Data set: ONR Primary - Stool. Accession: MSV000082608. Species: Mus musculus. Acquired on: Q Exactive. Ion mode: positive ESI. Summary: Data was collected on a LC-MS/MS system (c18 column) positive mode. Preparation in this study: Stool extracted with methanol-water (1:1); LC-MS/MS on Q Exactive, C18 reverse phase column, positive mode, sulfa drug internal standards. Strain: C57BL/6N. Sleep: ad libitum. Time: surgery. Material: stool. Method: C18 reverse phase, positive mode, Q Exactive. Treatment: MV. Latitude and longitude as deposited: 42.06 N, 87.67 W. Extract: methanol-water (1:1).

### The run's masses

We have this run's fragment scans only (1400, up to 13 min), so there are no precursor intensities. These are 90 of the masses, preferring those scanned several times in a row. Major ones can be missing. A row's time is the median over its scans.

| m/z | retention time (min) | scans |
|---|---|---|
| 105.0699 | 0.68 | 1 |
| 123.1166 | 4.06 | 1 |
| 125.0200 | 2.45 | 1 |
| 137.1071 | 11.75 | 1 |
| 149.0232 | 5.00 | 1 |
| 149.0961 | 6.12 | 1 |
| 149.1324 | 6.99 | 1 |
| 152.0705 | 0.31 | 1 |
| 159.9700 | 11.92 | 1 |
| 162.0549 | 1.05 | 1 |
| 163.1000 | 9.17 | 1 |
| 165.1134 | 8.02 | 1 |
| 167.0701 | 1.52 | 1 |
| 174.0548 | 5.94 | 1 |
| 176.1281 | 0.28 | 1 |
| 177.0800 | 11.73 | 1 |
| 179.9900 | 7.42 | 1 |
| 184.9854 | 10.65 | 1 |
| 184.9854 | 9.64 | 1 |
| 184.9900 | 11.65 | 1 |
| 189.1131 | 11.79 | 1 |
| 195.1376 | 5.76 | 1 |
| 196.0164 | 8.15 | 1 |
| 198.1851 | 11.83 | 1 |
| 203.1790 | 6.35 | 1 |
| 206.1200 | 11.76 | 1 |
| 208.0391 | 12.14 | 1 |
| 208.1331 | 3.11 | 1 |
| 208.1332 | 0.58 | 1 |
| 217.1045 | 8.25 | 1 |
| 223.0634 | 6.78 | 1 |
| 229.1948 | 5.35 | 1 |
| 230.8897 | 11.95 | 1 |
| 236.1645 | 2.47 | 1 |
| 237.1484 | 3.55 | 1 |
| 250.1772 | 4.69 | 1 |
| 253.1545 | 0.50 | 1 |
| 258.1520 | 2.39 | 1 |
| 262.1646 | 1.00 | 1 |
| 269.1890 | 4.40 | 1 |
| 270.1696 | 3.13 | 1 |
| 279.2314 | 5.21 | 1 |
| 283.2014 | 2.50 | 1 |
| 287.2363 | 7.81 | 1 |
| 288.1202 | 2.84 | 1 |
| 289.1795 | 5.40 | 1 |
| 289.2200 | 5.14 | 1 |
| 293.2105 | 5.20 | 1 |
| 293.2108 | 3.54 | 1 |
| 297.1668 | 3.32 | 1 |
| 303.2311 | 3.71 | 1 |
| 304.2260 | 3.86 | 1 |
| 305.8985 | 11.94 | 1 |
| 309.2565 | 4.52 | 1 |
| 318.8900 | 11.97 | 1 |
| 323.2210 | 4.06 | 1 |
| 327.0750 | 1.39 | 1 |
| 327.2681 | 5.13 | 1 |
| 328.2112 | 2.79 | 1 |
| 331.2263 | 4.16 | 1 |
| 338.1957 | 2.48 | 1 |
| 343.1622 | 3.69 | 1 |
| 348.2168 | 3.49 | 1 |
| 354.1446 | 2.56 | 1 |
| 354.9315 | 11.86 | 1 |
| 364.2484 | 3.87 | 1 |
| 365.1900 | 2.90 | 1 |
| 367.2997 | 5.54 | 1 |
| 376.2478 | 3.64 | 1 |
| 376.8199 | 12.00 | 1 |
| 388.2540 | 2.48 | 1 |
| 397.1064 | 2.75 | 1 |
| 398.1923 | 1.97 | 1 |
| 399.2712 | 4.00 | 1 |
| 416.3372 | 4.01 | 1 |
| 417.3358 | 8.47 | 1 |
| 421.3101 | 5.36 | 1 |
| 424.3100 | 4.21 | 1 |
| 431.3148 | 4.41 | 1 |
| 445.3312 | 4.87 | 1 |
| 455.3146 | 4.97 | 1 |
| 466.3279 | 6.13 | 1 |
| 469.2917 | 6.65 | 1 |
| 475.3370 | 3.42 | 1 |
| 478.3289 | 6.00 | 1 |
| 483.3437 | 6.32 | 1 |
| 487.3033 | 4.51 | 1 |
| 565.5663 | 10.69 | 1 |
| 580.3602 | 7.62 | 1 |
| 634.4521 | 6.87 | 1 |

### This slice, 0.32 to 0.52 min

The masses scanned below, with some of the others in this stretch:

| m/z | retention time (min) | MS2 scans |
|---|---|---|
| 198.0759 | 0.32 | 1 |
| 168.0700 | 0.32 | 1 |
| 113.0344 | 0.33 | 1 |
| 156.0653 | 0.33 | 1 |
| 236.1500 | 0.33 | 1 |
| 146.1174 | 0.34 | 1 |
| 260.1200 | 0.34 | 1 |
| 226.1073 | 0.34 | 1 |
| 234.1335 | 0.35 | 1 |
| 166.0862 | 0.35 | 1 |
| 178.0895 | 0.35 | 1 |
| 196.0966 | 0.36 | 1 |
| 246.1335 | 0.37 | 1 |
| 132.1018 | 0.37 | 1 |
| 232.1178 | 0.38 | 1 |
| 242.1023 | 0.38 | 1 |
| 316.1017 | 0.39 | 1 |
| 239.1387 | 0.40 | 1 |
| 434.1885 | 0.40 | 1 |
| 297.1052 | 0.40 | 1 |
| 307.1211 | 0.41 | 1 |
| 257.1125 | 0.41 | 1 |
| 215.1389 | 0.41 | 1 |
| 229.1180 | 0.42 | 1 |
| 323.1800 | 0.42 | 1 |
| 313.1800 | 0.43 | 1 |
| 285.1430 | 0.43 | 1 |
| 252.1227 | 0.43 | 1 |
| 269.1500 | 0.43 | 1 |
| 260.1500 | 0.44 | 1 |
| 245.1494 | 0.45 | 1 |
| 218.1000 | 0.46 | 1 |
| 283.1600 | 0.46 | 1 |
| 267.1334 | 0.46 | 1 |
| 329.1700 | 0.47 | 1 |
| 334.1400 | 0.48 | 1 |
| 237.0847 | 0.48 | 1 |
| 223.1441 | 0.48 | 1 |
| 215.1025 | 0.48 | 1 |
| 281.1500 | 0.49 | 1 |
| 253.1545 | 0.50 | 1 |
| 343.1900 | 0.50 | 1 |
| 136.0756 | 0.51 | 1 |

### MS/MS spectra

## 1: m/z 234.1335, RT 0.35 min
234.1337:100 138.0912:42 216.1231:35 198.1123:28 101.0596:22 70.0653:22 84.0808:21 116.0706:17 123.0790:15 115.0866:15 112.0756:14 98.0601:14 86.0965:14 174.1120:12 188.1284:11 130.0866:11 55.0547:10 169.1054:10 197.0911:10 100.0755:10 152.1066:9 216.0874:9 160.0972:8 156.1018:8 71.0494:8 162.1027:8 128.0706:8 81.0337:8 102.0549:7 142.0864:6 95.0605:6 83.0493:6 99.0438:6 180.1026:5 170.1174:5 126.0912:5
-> C10H20NO5+; most likely C10H19NO5 as [M+H]+. No structure assigned.
Fragment ions:
- 234.1337 = C10H20NO5+ (precursor)
- 216.1231 = C10H18NO4+ (loss of H2O)
- 198.1123 = C10H16NO3+ (loss of 2 H2O)
- 188.1284 = C9H18NO3+ (loss of CH2O2)
- 180.1026 = C10H14NO2+ (loss of 3 H2O)
- 174.1120 = C8H16NO3+ (loss of C2H4O2)
- 170.1174 = C9H16NO2+ (loss of CH2O2 + H2O)
- 160.0972 = C7H14NO3+ (loss of C3H6O2)
- 156.1018 = C8H14NO2+ (loss of C2H6O3)
- 152.1066 = C9H14NO+
- 142.0864 = C7H12NO2+ (loss of C3H8O3)
- 138.0912 = C8H12NO+
- 130.0866 = C6H12NO2+
- 128.0706 = C6H10NO2+
- 126.0912 = C7H12NO+
- 116.0706 = C5H10NO2+
- 112.0756 = C6H10NO+
- 102.0549 = C4H8NO2+
- 101.0596 = C5H9O2+
- 100.0755 = C5H10NO+
- 99.0438 = C5H7O2+
- 98.0601 = C5H8NO+
- 86.0965 = C5H12N+
- 84.0808 = C5H10N+
- 83.0493 = C5H7O+
- 81.0337 = C5H5O+
- 71.0494 = C4H7O+
- 70.0653 = C4H8N+
- 55.0547 = C4H7+

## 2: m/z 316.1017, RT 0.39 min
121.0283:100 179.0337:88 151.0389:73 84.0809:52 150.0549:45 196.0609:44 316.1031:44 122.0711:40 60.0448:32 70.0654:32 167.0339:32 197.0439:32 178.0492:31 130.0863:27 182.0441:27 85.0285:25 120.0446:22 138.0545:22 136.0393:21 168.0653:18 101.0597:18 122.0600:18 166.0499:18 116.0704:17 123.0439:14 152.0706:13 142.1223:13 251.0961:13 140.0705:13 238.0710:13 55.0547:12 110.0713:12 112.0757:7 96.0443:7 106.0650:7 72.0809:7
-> Tentative composition C13H18NO8+.
Fragment ions:
- 316.1031 = C13H18NO8+ (precursor)
- 238.0710 = C11H12NO5+ (loss of C2H6O3)
- 197.0439 = C9H9O5+
- 196.0609 = C9H10NO4+
- 182.0441 = C8H8NO4+
- 179.0337 = C9H7O4+
- 178.0492 = C9H8NO3+
- 168.0653 = C8H10NO3+
- 167.0339 = C8H7O4+
- 166.0499 = C8H8NO3+
- 152.0706 = C8H10NO2+
- 151.0389 = C8H7O3+
- 150.0549 = C8H8NO2+
- 140.0705 = C7H10NO2+
- 138.0545 = C7H8NO2+
- 136.0393 = C7H6NO2+
- 130.0863 = C6H12NO2+
- 123.0439 = C7H7O2+
- 122.0600 = C7H8NO+
- 121.0283 = C7H5O2+
- 120.0446 = C7H6NO+
- 116.0704 = C5H10NO2+
- 112.0757 = C6H10NO+
- 106.0650 = C7H8N+
- 101.0597 = C5H9O2+
- 96.0443 = C5H6NO+
- 85.0285 = C4H5O2+
- 84.0809 = C5H10N+
- 72.0809 = C4H10N+
- 70.0654 = C4H8N+
- 60.0448 = C2H6NO+
- 55.0547 = C4H7+
Chance of each structure for C13H19NO9 [M+H-H2O]+:
- 12% 5-N-Acetyl-9-O-acetyl-2-deoxy-2,3-didehydro-neuraminic acid, CC(=O)NC1C(O)C=C(C(=O)O)OC1C(O)C(O)COC(C)=O
- 88% none of these

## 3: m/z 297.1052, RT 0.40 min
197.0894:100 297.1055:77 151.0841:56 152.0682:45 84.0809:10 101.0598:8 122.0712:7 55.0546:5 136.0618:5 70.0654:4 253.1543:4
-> C11H18N2NaO6+; most likely C11H18N2O6 as [M+Na]+. No structure assigned. Likely class: Carboxylic acids and derivatives.
Fragment ions:
- 297.1055 = C11H18N2NaO6+ (precursor)
- 197.0894 = C7H14N2NaO3+
- 152.0682 = C6H11NNaO2+
- 151.0841 = C6H12N2NaO+
- 101.0598 = C5H9O2+
- 84.0809 = C5H10N+
- 70.0654 = C4H8N+
- 55.0546 = C4H7+
Chance of each structure for C11H18N2O6 [M+Na]+:
- 11% CC(=O)NCCCC(NC(=O)CCC(=O)O)C(=O)O (in silico)
- 89% none of these

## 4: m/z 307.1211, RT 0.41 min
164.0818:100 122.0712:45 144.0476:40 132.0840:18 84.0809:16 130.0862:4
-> C14H19N4O2S+; most likely C14H19N4O2S as [M]+. No structure assigned. This scan alone may not settle the call.
Fragment ions:
- 164.0818 = C8H10N3O+
- 144.0476 = C6H10NOS+
- 132.0840 = C6H14NS+
- 130.0862 = C6H12NO2+
- 122.0712 = C6H8N3+
- 84.0809 = C5H10N+
Chance of each structure for C14H19N4O2S [M]+:
- 19% CC(=O)OCCc1sc[n+](Cc2cnc(C)nc2N)c1C
- 11% CC(=O)Nc1nc(C)ncc1C[n+]1csc(CCO)c1C (in silico)
- 3% CC(=O)Nc1ccc(C[n+]2csc(CCO)c2C)c(N)n1
- 67% none of these

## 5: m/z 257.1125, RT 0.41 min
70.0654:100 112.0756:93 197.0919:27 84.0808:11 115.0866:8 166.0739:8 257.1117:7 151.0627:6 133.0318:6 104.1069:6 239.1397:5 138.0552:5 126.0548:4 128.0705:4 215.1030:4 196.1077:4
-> Ion formula C11H17N2O5+; adduct and structure open. Likely class: Carboxylic acids and derivatives.
Fragment ions:
- 257.1117 = C11H17N2O5+ (precursor)
- 215.1030 = C9H15N2O4+ (loss of C2H2O)
- 197.0919 = C9H13N2O3+ (loss of C2H4O2)
- 138.0552 = C7H8NO2+
- 128.0705 = C6H10NO2+
- 126.0548 = C6H8NO2+
- 115.0866 = C5H11N2O+
- 112.0756 = C6H10NO+
- 104.1069 = C5H14NO+
- 84.0808 = C5H10N+
- 70.0654 = C4H8N+

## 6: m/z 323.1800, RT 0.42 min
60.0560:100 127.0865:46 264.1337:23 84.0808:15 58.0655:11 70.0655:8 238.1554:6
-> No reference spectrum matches. No confident formula. Fragments with one fitting formula: 127.0865 C6H11N2O+, 84.0808 C5H10N+, 70.0655 C4H8N+, 58.0655 C3H8N+. Commonly read as 84.0808 (lysine or pipecolate immonium), though other structures fit.

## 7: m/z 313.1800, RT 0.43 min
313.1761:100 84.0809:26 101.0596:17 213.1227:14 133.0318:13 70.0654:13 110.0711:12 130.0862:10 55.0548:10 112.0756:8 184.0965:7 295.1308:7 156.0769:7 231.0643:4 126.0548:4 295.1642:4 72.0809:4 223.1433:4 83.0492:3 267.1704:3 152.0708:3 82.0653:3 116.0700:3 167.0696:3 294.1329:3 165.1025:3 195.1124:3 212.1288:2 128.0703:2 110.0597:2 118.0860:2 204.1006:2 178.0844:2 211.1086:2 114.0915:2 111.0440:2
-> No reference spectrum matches. No confident formula. Fragments with one fitting formula: 165.1025 C9H13N2O+, 118.0860 C5H12NO2+, 114.0915 C6H12NO+, 112.0756 C6H10NO+, 111.0440 C6H7O2+, 110.0711 C5H8N3+, 101.0596 C5H9O2+, 84.0809 C5H10N+, 83.0492 C5H7O+, 82.0653 C5H8N+, 72.0809 C4H10N+, 70.0654 C4H8N+, 55.0548 C4H7+. Commonly read as 110.0711 (histidine immonium), 84.0809 (lysine or pipecolate immonium), 70.0654 (proline immonium), though other structures fit.

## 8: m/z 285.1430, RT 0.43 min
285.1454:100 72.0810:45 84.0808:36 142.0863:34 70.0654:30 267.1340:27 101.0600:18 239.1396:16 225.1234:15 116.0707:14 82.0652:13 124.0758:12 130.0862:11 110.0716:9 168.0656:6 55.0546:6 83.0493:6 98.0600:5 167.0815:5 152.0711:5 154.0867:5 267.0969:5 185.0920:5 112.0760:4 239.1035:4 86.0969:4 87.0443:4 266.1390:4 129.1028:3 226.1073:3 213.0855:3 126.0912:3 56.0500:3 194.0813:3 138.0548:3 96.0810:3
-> Tentative composition C13H21N2O5+.
Fragment ions:
- 285.1454 = C13H21N2O5+ (precursor)
- 267.1340 = C13H19N2O4+ (loss of H2O)
- 239.1396 = C12H19N2O3+ (loss of CH2O2)
- 239.1035 = C11H15N2O4+ (loss of C2H6O)
- 226.1073 = C11H16NO4+ (loss of C2H5NO)
- 225.1234 = C11H17N2O3+ (loss of C2H4O2)
- 194.0813 = C10H12NO3+ (loss of C3H9NO2)
- 185.0920 = C8H13N2O3+
- 168.0656 = C8H10NO3+
- 167.0815 = C8H11N2O2+
- 154.0867 = C8H12NO2+
- 152.0711 = C8H10NO2+
- 142.0863 = C7H12NO2+
- 138.0548 = C7H8NO2+
- 130.0862 = C6H12NO2+
- 129.1028 = C6H13N2O+
- 126.0912 = C7H12NO+
- 124.0758 = C7H10NO+
- 116.0707 = C5H10NO2+
- 112.0760 = C6H10NO+
- 101.0600 = C5H9O2+
- 98.0600 = C5H8NO+
- 96.0810 = C6H10N+
- 87.0443 = C4H7O2+
- 86.0969 = C5H12N+
- 84.0808 = C5H10N+
- 83.0493 = C5H7O+
- 82.0652 = C5H8N+
- 72.0810 = C4H10N+
- 70.0654 = C4H8N+
- 56.0500 = C3H6N+
- 55.0546 = C4H7+

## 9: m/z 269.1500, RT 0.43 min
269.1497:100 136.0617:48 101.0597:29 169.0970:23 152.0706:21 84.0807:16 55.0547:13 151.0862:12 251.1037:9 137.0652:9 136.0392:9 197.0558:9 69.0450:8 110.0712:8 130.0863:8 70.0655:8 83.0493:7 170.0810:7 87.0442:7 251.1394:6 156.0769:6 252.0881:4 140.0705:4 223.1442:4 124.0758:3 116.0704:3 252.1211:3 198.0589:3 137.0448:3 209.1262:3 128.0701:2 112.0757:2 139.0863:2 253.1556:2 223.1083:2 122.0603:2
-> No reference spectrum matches. No confident formula. Mass differences fit H2O to 251.1394. Fragments with one fitting formula: 170.0810 C8H12NO3+, 169.0970 C8H13N2O2+, 152.0706 C8H10NO2+, 140.0705 C7H10NO2+, 139.0863 C7H11N2O+, 136.0617 C5H6N5+, 130.0863 C6H12NO2+, 124.0758 C7H10NO+, 116.0704 C5H10NO2+, 112.0757 C6H10NO+, 110.0712 C5H8N3+, 101.0597 C5H9O2+, 87.0442 C4H7O2+, 84.0807 C5H10N+, 83.0493 C5H7O+, 70.0655 C4H8N+, 69.0450 C3H5N2+, 55.0547 C4H7+. Commonly read as 136.0617 (protonated adenine), 110.0712 (histidine immonium), 84.0807 (lysine or pipecolate immonium), though other structures fit.

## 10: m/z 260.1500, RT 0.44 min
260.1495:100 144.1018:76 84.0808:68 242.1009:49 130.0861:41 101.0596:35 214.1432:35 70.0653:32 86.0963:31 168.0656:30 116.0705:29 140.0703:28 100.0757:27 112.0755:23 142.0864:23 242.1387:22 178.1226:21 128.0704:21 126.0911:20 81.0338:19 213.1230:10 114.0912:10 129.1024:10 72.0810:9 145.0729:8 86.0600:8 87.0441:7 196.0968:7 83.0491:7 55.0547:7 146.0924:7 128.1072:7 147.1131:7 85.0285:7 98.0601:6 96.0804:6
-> Tentative composition C12H22NO5+.
Fragment ions:
- 260.1495 = C12H22NO5+ (precursor)
- 242.1387 = C12H20NO4+ (loss of H2O)
- 214.1432 = C11H20NO3+ (loss of CH2O2)
- 196.0968 = C10H14NO3+
- 178.1226 = C11H16NO+
- 144.1018 = C7H14NO2+
- 142.0864 = C7H12NO2+
- 140.0703 = C7H10NO2+
- 130.0861 = C6H12NO2+
- 128.1072 = C7H14NO+
- 128.0704 = C6H10NO2+
- 126.0911 = C7H12NO+
- 116.0705 = C5H10NO2+
- 114.0912 = C6H12NO+
- 112.0755 = C6H10NO+
- 101.0596 = C5H9O2+
- 100.0757 = C5H10NO+
- 98.0601 = C5H8NO+
- 96.0804 = C6H10N+
- 87.0441 = C4H7O2+
- 86.0963 = C5H12N+
- 86.0600 = C4H8NO+
- 85.0285 = C4H5O2+
- 84.0808 = C5H10N+
- 83.0491 = C5H7O+
- 81.0338 = C5H5O+
- 72.0810 = C4H10N+
- 70.0653 = C4H8N+
- 55.0547 = C4H7+

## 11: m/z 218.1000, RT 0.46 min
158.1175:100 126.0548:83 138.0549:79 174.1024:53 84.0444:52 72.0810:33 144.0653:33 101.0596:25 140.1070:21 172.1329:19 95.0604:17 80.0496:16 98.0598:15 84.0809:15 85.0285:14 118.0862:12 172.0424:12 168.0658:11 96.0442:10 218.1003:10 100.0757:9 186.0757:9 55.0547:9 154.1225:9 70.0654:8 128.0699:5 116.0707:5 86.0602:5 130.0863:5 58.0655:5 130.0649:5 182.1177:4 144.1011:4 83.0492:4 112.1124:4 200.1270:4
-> C9H16NO5+; most likely C9H15NO5 as [M+H]+. No structure assigned.
Fragment ions:
- 218.1003 = C9H16NO5+ (precursor)
- 186.0757 = C8H12NO4+ (loss of CH4O)
- 168.0658 = C8H10NO3+
- 144.1011 = C7H14NO2+ (loss of C2H2O3)
- 144.0653 = C6H10NO3+ (loss of C3H6O2)
- 140.1070 = C8H14NO+ (loss of CH2O4)
- 138.0549 = C7H8NO2+
- 130.0863 = C6H12NO2+ (loss of C3H4O3)
- 128.0699 = C6H10NO2+ (loss of C3H6O3)
- 126.0548 = C6H8NO2+ (loss of C3H8O3)
- 118.0862 = C5H12NO2+
- 116.0707 = C5H10NO2+
- 112.1124 = C7H14N+
- 101.0596 = C5H9O2+
- 100.0757 = C5H10NO+
- 98.0598 = C5H8NO+
- 96.0442 = C5H6NO+
- 86.0602 = C4H8NO+
- 85.0285 = C4H5O2+
- 84.0809 = C5H10N+
- 84.0444 = C4H6NO+
- 83.0492 = C5H7O+
- 80.0496 = C5H6N+
- 72.0810 = C4H10N+
- 70.0654 = C4H8N+
- 58.0655 = C3H8N+
- 55.0547 = C4H7+

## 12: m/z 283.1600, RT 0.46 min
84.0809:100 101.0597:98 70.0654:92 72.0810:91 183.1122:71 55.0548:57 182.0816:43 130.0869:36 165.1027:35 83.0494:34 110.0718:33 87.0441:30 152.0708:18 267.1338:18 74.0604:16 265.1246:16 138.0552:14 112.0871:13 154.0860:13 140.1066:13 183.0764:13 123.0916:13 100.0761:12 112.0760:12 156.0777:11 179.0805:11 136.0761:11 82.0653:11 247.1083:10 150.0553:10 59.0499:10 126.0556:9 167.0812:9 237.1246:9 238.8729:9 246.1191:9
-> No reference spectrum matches. No confident formula. Fragments with one fitting formula: 165.1027 C9H13N2O+, 136.0761 C8H10NO+, 123.0916 C7H11N2+, 112.0871 C5H10N3+, 112.0760 C6H10NO+, 100.0761 C5H10NO+, 84.0809 C5H10N+, 83.0494 C5H7O+, 82.0653 C5H8N+, 74.0604 C3H8NO+, 72.0810 C4H10N+, 70.0654 C4H8N+, 55.0548 C4H7+. Commonly read as 84.0809 (lysine or pipecolate immonium), 70.0654 (proline immonium), though other structures fit.

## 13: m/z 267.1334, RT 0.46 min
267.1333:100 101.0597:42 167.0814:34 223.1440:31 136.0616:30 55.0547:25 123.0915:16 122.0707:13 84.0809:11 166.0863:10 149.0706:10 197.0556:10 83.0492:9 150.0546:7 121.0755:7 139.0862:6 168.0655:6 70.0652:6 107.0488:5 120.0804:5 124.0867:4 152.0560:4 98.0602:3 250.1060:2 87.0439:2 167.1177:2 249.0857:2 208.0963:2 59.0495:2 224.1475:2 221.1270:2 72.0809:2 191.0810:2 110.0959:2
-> Ion formula C13H19N2O4+; adduct and structure open. Likely class: Carboxylic acids and derivatives. This scan alone may not settle the call.
Fragment ions:
- 267.1333 = C13H19N2O4+ (precursor)
- 223.1440 = C12H19N2O2+ (loss of CO2)
- 208.0963 = C11H14NO3+ (loss of C2H5NO)
- 197.0556 = C8H9N2O4+ (loss of C5H10)
- 191.0810 = C10H11N2O2+ (loss of C3H8O2)
- 168.0655 = C8H10NO3+ (loss of C5H9NO)
- 167.1177 = C9H15N2O+
- 167.0814 = C8H11N2O2+
- 166.0863 = C9H12NO2+
- 150.0546 = C8H8NO2+
- 149.0706 = C8H9N2O+
- 139.0862 = C7H11N2O+
- 123.0915 = C7H11N2+
- 121.0755 = C7H9N2+
- 120.0804 = C8H10N+
- 110.0959 = C7H12N+
- 107.0488 = C7H7O+
- 101.0597 = C5H9O2+
- 98.0602 = C5H8NO+
- 87.0439 = C4H7O2+
- 84.0809 = C5H10N+
- 83.0492 = C5H7O+
- 72.0809 = C4H10N+
- 70.0652 = C4H8N+
- 59.0495 = C3H7O+
- 55.0547 = C4H7+

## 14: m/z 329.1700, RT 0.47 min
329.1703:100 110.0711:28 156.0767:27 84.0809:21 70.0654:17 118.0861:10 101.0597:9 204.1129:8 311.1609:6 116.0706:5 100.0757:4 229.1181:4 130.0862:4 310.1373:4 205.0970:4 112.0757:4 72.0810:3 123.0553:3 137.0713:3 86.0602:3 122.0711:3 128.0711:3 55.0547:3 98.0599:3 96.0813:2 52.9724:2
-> Tentative composition C15H25N2O6+. This ion alone may not settle the call.
Fragment ions:
- 329.1703 = C15H25N2O6+ (precursor)
- 311.1609 = C15H23N2O5+ (loss of H2O)
- 229.1181 = C10H17N2O4+
- 137.0713 = C7H9N2O+
- 130.0862 = C6H12NO2+
- 128.0711 = C6H10NO2+
- 123.0553 = C6H7N2O+
- 118.0861 = C5H12NO2+
- 116.0706 = C5H10NO2+
- 101.0597 = C5H9O2+
- 100.0757 = C5H10NO+
- 98.0599 = C5H8NO+
- 96.0813 = C6H10N+
- 86.0602 = C4H8NO+
- 84.0809 = C5H10N+
- 72.0810 = C4H10N+
- 70.0654 = C4H8N+
- 55.0547 = C4H7+

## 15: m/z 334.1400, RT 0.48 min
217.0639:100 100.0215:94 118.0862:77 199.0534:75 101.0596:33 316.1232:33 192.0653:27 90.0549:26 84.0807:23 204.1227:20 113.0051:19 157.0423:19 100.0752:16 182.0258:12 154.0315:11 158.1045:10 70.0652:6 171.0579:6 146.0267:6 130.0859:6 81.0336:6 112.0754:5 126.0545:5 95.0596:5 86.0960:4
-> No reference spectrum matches. No confident formula. Fragments with one fitting formula: 118.0862 C5H12NO2+, 112.0754 C6H10NO+, 101.0596 C5H9O2+, 90.0549 C3H8NO2+, 84.0807 C5H10N+, 81.0336 C5H5O+, 70.0652 C4H8N+. Commonly read as 84.0807 (lysine or pipecolate immonium), though other structures fit.

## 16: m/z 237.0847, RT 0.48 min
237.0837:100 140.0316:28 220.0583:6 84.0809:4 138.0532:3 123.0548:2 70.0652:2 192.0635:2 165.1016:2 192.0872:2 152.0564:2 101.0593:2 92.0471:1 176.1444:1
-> Tentative composition C9H14N2NaO4+.
Fragment ions:
- 237.0837 = C9H14N2NaO4+ (precursor)
- 220.0583 = C9H11NNaO4+ (loss of NH3)
- 192.0635 = C8H11NNaO3+ (loss of CH3NO)
- 140.0316 = C4H7NNaO3+ (loss of C5H7NO)
- 138.0532 = C5H9NNaO2+ (loss of C4H5NO2)
- 123.0548 = C6H7N2O+
- 101.0593 = C5H9O2+
- 92.0471 = C4H7NNa+
- 84.0809 = C5H10N+
- 70.0652 = C4H8N+

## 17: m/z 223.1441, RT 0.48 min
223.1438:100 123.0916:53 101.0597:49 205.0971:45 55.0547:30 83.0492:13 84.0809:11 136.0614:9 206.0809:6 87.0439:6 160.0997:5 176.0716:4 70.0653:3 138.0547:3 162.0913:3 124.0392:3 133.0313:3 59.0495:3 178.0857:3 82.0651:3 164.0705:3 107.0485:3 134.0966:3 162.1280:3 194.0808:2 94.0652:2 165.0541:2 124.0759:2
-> Tentative composition C12H19N2O2+.
Fragment ions:
- 223.1438 = C12H19N2O2+ (precursor)
- 178.0857 = C10H12NO2+ (loss of C2H7N)
- 164.0705 = C9H10NO2+ (loss of C3H9N)
- 162.1280 = C11H16N+ (loss of CH3NO2)
- 162.0913 = C10H12NO+ (loss of C2H7NO)
- 138.0547 = C7H8NO2+ (loss of C5H11N)
- 134.0966 = C9H12N+ (loss of C3H7NO2)
- 124.0759 = C7H10NO+ (loss of C5H9NO)
- 124.0392 = C6H6NO2+ (loss of C6H13N)
- 123.0916 = C7H11N2+
- 107.0485 = C7H7O+
- 101.0597 = C5H9O2+
- 94.0652 = C6H8N+
- 87.0439 = C4H7O2+
- 84.0809 = C5H10N+
- 83.0492 = C5H7O+
- 82.0651 = C5H8N+
- 70.0653 = C4H8N+
- 59.0495 = C3H7O+
- 55.0547 = C4H7+

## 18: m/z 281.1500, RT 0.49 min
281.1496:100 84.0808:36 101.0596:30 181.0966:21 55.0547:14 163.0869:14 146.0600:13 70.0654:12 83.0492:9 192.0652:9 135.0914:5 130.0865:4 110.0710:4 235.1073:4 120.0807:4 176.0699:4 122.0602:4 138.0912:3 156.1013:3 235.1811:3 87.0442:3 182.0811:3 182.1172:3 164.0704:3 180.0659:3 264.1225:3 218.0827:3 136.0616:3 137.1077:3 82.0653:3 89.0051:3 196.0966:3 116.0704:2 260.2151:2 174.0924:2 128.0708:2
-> Ion formula C14H21N2O4+; adduct and structure open. This scan alone may not settle the call.
Fragment ions:
- 281.1496 = C14H21N2O4+ (precursor)
- 264.1225 = C14H18NO4+ (loss of NH3)
- 235.1073 = C12H15N2O3+ (loss of C2H6O)
- 196.0966 = C10H14NO3+ (loss of C4H7NO)
- 192.0652 = C10H10NO3+ (loss of C4H11NO)
- 182.1172 = C10H16NO2+ (loss of C4H5NO2)
- 182.0811 = C9H12NO3+ (loss of C5H9NO)
- 181.0966 = C9H13N2O2+
- 180.0659 = C9H10NO3+
- 176.0699 = C10H10NO2+
- 164.0704 = C9H10NO2+
- 163.0869 = C9H11N2O+
- 156.1013 = C8H14NO2+
- 146.0600 = C9H8NO+
- 138.0912 = C8H12NO+
- 137.1077 = C8H13N2+
- 135.0914 = C8H11N2+
- 130.0865 = C6H12NO2+
- 128.0708 = C6H10NO2+
- 122.0602 = C7H8NO+
- 120.0807 = C8H10N+
- 116.0704 = C5H10NO2+
- 101.0596 = C5H9O2+
- 87.0442 = C4H7O2+
- 84.0808 = C5H10N+
- 83.0492 = C5H7O+
- 82.0653 = C5H8N+
- 70.0654 = C4H8N+
- 55.0547 = C4H7+

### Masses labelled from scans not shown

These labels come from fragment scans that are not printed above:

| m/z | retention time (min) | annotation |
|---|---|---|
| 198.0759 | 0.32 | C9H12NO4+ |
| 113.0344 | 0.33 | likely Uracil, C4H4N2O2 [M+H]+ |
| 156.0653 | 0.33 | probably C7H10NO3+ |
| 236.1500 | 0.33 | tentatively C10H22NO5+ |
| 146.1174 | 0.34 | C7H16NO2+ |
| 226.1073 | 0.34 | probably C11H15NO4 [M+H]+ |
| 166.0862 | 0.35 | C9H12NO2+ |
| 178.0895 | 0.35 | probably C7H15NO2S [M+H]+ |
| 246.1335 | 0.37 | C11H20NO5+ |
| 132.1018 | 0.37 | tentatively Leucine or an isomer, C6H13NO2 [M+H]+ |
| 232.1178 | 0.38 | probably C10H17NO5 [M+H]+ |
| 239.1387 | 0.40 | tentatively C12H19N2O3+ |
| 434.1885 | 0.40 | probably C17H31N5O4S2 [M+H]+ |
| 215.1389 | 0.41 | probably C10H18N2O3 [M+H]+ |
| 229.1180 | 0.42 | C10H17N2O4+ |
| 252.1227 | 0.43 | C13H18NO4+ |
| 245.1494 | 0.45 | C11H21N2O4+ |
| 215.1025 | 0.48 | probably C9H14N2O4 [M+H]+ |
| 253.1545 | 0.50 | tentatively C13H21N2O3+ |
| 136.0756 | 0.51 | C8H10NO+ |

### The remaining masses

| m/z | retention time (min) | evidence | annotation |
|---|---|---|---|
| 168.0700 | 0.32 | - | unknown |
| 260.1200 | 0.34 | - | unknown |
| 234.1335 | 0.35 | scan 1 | probably C10H19NO5 [M+H]+ |
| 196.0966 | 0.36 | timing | probably [M+H-2H2O]+ of the molecule that gives 232.1178 (C10H17NO5) |
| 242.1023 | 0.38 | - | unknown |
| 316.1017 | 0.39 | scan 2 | tentatively C13H18NO8+ |
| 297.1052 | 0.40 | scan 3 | probably C11H18N2O6 [M+Na]+ |
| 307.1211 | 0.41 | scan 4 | probably C14H19N4O2S [M]+ |
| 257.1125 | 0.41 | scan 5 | C11H17N2O5+ |
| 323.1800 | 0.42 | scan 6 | unknown |
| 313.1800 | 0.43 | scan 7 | unknown |
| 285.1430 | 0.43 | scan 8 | tentatively C13H21N2O5+ |
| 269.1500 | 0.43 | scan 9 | unknown |
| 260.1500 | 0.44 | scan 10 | tentatively C12H22NO5+ |
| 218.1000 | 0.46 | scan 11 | probably C9H15NO5 [M+H]+ |
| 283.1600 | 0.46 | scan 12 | unknown |
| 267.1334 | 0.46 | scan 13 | probably C13H19N2O4+ |
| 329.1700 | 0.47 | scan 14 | tentatively C15H25N2O6+ |
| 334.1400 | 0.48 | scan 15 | unknown |
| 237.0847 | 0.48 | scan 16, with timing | probably [M+Na]+ of the molecule that gives 215.1025 (C9H14N2O4) |
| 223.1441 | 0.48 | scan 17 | tentatively C12H19N2O2+ |
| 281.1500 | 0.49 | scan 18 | probably C14H21N2O4+ |
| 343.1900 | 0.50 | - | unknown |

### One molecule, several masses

- At 0.38 min, 2 masses probably come from one molecule, C10H17NO5: 232.1178 [M+H]+ and 196.0966 [M+H-2H2O]+.
- At 0.48 min, 2 masses probably come from one molecule, C9H14N2O4: 215.1025 [M+H]+ and 237.0847 [M+Na]+.